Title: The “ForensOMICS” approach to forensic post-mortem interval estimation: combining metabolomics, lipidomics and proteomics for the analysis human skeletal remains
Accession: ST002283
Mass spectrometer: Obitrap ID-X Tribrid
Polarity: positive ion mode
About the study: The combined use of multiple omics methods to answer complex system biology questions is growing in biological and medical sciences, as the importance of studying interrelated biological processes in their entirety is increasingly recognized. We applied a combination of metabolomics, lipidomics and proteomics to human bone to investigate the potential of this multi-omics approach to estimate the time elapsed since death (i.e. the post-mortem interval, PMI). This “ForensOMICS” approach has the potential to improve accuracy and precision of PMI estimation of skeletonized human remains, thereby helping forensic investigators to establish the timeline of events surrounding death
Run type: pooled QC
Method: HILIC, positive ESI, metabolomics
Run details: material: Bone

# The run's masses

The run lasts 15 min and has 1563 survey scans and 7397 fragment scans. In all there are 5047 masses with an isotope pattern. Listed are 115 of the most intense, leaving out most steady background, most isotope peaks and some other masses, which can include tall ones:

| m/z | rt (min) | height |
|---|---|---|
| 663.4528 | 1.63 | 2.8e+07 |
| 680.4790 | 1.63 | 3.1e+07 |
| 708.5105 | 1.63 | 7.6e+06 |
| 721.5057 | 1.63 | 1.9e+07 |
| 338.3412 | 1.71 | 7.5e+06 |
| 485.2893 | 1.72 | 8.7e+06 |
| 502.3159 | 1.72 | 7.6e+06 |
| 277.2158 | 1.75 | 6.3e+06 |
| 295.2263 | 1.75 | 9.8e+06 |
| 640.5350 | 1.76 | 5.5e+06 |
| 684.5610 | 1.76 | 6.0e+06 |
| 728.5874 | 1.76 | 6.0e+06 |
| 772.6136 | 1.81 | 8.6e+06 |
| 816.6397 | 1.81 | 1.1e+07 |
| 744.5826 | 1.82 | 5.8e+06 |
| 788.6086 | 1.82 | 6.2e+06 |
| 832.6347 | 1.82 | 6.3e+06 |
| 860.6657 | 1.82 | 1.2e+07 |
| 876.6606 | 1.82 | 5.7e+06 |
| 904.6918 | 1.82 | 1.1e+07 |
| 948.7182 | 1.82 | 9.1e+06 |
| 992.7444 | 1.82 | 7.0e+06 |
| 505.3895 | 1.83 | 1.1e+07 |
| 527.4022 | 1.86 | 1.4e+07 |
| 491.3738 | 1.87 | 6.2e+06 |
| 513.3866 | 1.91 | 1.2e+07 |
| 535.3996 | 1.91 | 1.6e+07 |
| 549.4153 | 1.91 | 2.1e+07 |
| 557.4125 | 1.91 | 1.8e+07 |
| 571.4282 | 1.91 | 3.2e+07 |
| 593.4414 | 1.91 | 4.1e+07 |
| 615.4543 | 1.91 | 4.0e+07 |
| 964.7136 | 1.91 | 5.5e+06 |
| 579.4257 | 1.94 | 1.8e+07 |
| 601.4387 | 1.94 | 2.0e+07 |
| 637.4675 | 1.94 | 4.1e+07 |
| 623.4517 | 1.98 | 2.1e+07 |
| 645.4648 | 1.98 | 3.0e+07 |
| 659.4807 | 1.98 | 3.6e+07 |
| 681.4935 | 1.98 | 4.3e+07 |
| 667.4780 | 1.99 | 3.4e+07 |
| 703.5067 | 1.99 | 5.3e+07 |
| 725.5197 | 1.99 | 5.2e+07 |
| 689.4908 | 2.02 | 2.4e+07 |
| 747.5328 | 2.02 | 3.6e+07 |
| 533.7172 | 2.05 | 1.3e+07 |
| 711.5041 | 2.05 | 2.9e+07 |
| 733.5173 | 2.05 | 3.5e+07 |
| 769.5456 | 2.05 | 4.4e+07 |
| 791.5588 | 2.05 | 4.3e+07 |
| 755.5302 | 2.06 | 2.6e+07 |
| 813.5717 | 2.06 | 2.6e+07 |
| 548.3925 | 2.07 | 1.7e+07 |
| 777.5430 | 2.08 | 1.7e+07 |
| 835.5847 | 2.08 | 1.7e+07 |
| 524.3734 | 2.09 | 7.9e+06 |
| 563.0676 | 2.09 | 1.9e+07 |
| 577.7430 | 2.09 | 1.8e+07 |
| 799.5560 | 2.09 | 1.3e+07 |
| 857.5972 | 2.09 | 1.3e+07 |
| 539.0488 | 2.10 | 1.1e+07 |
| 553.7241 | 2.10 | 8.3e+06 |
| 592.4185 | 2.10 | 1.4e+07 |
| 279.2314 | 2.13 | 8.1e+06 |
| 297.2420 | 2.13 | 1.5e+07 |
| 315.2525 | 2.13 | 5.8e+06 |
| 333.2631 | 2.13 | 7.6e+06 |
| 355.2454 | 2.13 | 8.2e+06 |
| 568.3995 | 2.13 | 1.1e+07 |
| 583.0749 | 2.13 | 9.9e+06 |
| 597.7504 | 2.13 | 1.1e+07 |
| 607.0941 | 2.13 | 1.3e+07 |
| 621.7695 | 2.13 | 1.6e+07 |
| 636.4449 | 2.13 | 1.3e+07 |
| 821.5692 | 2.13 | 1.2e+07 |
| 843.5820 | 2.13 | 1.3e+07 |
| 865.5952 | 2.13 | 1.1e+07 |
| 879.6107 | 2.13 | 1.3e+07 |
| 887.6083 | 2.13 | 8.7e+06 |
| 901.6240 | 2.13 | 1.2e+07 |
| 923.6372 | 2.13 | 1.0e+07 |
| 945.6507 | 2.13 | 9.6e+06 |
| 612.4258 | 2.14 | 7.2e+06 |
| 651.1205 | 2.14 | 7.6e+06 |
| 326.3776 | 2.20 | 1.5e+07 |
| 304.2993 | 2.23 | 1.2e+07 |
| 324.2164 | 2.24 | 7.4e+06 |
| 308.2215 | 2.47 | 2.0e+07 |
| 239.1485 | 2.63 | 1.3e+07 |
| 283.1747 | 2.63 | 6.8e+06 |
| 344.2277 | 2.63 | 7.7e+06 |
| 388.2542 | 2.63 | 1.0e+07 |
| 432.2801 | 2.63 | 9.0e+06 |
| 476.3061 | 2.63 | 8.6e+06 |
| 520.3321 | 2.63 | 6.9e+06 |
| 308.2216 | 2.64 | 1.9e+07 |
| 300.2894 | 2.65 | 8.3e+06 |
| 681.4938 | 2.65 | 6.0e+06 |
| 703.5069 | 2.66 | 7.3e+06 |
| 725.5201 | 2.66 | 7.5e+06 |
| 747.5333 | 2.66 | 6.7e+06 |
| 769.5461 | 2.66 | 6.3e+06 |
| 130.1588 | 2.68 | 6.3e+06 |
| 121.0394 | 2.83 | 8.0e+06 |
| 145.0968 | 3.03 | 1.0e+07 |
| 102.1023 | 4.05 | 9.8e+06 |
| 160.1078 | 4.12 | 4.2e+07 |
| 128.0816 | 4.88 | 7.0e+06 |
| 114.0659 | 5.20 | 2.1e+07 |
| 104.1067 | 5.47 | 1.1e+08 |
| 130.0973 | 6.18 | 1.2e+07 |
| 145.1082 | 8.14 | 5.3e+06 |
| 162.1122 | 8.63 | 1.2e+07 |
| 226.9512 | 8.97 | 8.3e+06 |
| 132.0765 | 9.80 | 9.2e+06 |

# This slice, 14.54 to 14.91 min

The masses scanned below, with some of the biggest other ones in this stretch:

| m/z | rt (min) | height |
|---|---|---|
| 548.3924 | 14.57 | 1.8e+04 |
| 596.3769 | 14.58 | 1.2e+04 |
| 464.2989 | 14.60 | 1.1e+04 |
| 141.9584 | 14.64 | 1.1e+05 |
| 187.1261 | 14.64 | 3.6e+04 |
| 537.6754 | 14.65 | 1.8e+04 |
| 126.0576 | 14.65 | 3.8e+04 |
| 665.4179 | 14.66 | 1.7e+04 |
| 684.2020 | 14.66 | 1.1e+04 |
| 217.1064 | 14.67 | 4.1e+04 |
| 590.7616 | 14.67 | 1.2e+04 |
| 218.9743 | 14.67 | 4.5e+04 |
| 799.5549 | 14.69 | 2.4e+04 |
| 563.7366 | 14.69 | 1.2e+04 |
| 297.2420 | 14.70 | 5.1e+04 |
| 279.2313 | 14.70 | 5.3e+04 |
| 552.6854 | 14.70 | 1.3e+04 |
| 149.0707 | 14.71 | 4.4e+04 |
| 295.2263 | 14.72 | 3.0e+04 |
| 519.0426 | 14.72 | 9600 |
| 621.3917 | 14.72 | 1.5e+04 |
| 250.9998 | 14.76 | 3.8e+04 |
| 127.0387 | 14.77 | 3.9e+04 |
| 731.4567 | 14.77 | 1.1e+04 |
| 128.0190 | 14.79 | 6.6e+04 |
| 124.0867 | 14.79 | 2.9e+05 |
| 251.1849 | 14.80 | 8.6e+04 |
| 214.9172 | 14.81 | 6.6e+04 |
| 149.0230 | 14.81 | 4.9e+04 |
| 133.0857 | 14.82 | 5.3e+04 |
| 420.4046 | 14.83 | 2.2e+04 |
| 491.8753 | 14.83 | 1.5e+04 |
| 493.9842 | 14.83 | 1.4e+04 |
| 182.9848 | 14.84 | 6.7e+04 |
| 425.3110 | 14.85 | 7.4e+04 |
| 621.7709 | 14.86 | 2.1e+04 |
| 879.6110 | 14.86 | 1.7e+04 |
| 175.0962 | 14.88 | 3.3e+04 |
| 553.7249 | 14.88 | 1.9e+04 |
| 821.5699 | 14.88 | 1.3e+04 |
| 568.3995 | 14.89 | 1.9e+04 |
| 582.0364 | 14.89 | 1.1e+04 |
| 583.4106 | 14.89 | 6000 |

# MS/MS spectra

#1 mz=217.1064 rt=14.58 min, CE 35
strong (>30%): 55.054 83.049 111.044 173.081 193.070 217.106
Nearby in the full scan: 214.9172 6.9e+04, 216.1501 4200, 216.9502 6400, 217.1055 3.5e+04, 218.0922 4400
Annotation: Best ion formula, uncertain: C10H17O5+. (p = 0.62).
Fragment ions:
55.054 C4H7+
83.049 C5H7O+
111.044 C6H7O2+
173.081 C8H13O4+ loss of C2H4O
217.106 C10H17O5+ (precursor)

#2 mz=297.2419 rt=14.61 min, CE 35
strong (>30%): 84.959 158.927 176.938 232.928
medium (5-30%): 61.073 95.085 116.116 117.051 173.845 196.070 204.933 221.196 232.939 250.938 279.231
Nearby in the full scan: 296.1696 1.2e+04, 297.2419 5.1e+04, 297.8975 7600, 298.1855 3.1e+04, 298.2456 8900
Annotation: Likely inorganic or metal-containing ion. (p = 0.80)

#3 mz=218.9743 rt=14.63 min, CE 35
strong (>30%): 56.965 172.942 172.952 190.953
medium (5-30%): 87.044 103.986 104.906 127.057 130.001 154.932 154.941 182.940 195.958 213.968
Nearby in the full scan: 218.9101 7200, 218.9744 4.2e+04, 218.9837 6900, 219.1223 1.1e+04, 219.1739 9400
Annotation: Likely inorganic or metal-containing ion. (p = 0.80)

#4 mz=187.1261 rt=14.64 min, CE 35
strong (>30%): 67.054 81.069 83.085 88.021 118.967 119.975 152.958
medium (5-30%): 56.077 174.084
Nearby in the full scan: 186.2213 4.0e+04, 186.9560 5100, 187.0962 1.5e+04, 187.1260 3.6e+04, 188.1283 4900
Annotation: Ion formula C9H19N2S+; adduct and structure open. This scan alone may not settle the call. Some main peaks are unassigned, so the spectrum may be mixed. The spectrum may be mixed.

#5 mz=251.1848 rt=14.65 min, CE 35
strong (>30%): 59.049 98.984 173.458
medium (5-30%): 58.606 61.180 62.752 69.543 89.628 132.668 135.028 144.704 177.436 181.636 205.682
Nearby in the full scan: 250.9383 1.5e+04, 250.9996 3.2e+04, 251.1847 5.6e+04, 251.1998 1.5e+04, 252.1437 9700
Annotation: Best ion formula, uncertain: C12H27O5+. Some main peaks are unassigned, so the spectrum may be mixed. The spectrum may be mixed.

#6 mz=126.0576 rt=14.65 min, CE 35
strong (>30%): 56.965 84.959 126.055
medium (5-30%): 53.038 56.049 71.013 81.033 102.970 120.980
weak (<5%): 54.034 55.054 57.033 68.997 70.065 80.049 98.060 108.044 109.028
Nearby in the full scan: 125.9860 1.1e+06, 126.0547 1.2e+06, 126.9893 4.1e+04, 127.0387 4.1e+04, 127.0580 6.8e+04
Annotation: Best ion formula, uncertain: C6H8NO2+. Some main peaks are unassigned, so the spectrum may be mixed. The spectrum may be mixed.

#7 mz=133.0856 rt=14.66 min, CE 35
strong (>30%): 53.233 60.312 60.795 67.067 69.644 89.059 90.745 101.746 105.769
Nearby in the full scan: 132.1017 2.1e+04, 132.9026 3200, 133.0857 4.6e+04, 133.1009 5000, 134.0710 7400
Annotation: Ion formula C6H13O3+; adduct and structure open. This scan alone may not settle the call. Some main peaks are unassigned, so the spectrum may be mixed.

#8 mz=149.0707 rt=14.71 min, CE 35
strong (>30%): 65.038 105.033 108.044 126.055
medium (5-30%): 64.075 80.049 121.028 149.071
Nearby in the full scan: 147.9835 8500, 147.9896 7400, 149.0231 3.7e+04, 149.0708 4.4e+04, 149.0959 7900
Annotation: Best ion formula, uncertain: C8H9N2O+. (p = 0.84) The spectrum may be mixed.
Fragment ions:
65.038 C5H5+ loss of C3H4N2O
80.049 C5H6N+ loss of C3H3NO
105.033 C7H5O+ loss of CH4N2
108.044 C6H6NO+ loss of C2H3N
149.071 C8H9N2O+ (precursor)

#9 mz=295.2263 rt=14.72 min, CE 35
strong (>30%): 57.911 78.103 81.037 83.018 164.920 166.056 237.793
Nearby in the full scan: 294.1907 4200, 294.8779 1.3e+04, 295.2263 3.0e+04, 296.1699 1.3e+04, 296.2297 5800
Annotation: Ion formula C18H31O3+; adduct and structure open. This scan alone may not settle the call. Some main peaks are unassigned, so the spectrum may be mixed.

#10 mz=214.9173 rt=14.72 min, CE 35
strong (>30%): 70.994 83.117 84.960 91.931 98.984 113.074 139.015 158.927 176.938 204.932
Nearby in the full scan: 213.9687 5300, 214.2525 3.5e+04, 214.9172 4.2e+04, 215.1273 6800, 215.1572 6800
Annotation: Likely inorganic or metal-containing ion. (p = 0.80)

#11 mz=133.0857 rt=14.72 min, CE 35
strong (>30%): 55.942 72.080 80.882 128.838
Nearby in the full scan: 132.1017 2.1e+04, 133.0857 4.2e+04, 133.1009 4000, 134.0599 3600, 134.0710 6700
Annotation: Best ion formula, uncertain: C6H13O3+. Some main peaks are unassigned, so the spectrum may be mixed.

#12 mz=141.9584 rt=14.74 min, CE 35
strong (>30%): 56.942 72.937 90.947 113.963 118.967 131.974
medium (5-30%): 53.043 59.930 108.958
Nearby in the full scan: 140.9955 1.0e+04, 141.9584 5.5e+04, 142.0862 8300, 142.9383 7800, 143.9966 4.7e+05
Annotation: Likely inorganic or metal-containing ion. (p = 0.80)

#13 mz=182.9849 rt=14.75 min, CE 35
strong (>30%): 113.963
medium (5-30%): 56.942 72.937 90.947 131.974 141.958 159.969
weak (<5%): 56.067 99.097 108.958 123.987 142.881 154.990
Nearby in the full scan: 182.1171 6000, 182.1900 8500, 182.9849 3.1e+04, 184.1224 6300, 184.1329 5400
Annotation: Likely inorganic or metal-containing ion. (p = 0.80)

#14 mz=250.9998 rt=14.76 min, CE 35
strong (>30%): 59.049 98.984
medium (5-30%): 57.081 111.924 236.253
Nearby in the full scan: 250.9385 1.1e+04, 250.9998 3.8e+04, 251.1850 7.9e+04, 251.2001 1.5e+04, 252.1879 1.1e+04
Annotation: [M+H]+ of C6H13Cl2O4P; best candidate, uncertain: Bis-(1-chloro-2-propyl) phosphate, CC(CCl)OP(=O)(O)OC(C)CCl. (p = 0.54) The spectrum may be mixed.
Candidates for C6H13Cl2O4P [M+H]+, with the chance of each:
Bis-(1-chloro-2-propyl) phosphate, CC(CCl)OP(=O)(O)OC(C)CCl, p=0.54
something else, p=0.46
Fragment ions:
59.049 C3H7O+

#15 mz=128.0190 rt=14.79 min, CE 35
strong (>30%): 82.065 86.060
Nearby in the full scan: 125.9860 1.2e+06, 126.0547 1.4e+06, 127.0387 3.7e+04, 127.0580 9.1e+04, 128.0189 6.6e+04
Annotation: Likely inorganic or metal-containing ion. This scan alone may not settle the call. (p = 0.78)

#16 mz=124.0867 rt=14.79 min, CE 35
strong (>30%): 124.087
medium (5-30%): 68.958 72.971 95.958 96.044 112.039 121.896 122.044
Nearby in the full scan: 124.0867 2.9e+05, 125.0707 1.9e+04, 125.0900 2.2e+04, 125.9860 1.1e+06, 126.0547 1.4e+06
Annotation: Best ion formula, uncertain: C6H10N3+.

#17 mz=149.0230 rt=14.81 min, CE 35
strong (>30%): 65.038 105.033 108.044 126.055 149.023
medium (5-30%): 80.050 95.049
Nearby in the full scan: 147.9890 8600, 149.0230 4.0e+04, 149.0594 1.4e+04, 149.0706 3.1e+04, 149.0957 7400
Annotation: Best ion formula, uncertain: C8H5O3+. Some main peaks are unassigned, so the spectrum may be mixed. The spectrum may be mixed.

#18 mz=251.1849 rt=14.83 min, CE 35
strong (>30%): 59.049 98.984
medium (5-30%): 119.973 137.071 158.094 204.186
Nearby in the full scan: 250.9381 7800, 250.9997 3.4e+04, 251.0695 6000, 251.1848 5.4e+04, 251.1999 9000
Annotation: Ion formula C12H27O5+; adduct and structure open. This scan alone may not settle the call. (p = 0.91) The spectrum may be mixed.
Candidates for C12H26O5 [M+H]+, with the chance of each:
Tetrapropylene glycol, CC(O)COC(C)COC(C)COC(C)CO, p=0.30
something else, p=0.70
Fragment ions:
59.049 C3H7O+

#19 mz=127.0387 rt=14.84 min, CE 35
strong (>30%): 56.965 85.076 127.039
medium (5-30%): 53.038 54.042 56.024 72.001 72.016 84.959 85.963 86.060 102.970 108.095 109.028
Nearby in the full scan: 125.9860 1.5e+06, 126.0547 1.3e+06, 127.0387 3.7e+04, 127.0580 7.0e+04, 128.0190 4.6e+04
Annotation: Best ion formula, uncertain: C6H7O3+. The spectrum may be mixed.

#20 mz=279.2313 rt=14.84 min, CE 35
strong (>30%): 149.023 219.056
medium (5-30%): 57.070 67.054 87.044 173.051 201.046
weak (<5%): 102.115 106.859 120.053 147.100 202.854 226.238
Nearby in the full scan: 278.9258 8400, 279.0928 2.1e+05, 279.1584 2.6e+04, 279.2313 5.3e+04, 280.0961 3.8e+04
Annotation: Ion formula C18H31O2+; adduct and structure open. This scan alone may not settle the call. The spectrum may be mixed.

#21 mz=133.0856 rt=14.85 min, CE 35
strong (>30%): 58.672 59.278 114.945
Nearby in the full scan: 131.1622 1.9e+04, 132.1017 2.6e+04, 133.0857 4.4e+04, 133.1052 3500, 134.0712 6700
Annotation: Ion formula C6H13O3+; adduct and structure open. This scan alone may not settle the call. Some main peaks are unassigned, so the spectrum may be mixed.

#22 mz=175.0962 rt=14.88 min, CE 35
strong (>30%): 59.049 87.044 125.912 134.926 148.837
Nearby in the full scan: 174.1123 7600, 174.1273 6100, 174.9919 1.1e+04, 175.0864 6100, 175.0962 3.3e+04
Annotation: Ion formula C8H15O4+; adduct and structure open. (p = 0.91).
Fragment ions:
59.049 C3H7O+
87.044 C4H7O2+ loss of C4H8O2

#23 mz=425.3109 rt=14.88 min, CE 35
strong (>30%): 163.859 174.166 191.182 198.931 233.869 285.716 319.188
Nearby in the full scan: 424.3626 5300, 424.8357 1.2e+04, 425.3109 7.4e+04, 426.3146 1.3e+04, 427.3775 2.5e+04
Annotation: Best ion formula, uncertain: C21H45O8+. This scan alone may not settle the call. Some main peaks are unassigned, so the spectrum may be mixed.

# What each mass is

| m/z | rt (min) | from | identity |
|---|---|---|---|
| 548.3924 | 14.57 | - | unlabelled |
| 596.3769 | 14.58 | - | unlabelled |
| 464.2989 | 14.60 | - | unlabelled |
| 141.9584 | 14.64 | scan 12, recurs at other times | probably an inorganic or metal-containing ion (perhaps background, or a peak's tail) |
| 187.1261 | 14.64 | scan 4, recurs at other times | probably C9H19N2S+ (the spectrum may be mixed) (perhaps background, or a peak's tail) |
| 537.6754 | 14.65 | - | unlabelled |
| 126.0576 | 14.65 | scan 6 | tentatively C6H8NO2+ (the spectrum may be mixed) |
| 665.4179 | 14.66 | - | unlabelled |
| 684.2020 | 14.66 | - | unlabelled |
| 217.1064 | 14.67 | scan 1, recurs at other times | tentatively C10H17O5+ (perhaps background, or a peak's tail) |
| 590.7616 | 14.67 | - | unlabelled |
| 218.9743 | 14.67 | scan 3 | probably an inorganic or metal-containing ion |
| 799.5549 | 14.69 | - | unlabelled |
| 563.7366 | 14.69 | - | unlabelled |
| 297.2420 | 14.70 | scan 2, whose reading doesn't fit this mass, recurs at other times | unlabelled (perhaps background, or a peak's tail) |
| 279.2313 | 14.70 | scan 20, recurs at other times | probably C18H31O2+ (the spectrum may be mixed) (perhaps background, or a peak's tail) |
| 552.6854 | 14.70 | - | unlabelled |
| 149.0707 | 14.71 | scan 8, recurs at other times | tentatively C8H9N2O+ (the spectrum may be mixed) (perhaps background, or a peak's tail) |
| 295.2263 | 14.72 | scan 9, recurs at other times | probably C18H31O3+ (the spectrum may be mixed) (perhaps background, or a peak's tail) |
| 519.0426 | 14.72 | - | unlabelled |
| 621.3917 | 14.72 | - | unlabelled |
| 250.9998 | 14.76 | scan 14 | tentatively Bis-(1-chloro-2-propyl) phosphate, C6H13Cl2O4P [M+H]+ (the spectrum may be mixed), usually a lab contaminant |
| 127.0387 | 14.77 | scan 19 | tentatively C6H7O3+ (the spectrum may be mixed) |
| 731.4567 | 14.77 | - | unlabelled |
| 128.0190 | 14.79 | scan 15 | probably an inorganic or metal-containing ion |
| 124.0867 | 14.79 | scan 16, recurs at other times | tentatively C6H10N3+ (perhaps background, or a peak's tail) |
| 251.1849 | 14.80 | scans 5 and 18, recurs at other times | tentatively C12H27O5+ (the spectrum may be mixed) (perhaps background, or a peak's tail) |
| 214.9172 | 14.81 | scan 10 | probably an inorganic or metal-containing ion |
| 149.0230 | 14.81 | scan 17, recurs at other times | tentatively C8H5O3+ (the spectrum may be mixed) (perhaps background, or a peak's tail) |
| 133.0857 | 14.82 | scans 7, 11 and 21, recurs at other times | probably C6H13O3+ (the spectrum may be mixed) (perhaps background, or a peak's tail) |
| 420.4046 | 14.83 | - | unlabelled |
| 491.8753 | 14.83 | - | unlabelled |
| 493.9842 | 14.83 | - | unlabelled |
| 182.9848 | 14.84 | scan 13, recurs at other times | probably an inorganic or metal-containing ion (perhaps background, or a peak's tail) |
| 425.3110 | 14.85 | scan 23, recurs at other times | tentatively C21H45O8+ (the spectrum may be mixed) (perhaps background, or a peak's tail) |
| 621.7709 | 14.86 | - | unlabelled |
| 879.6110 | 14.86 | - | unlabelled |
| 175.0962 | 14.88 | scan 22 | C8H15O4+ |
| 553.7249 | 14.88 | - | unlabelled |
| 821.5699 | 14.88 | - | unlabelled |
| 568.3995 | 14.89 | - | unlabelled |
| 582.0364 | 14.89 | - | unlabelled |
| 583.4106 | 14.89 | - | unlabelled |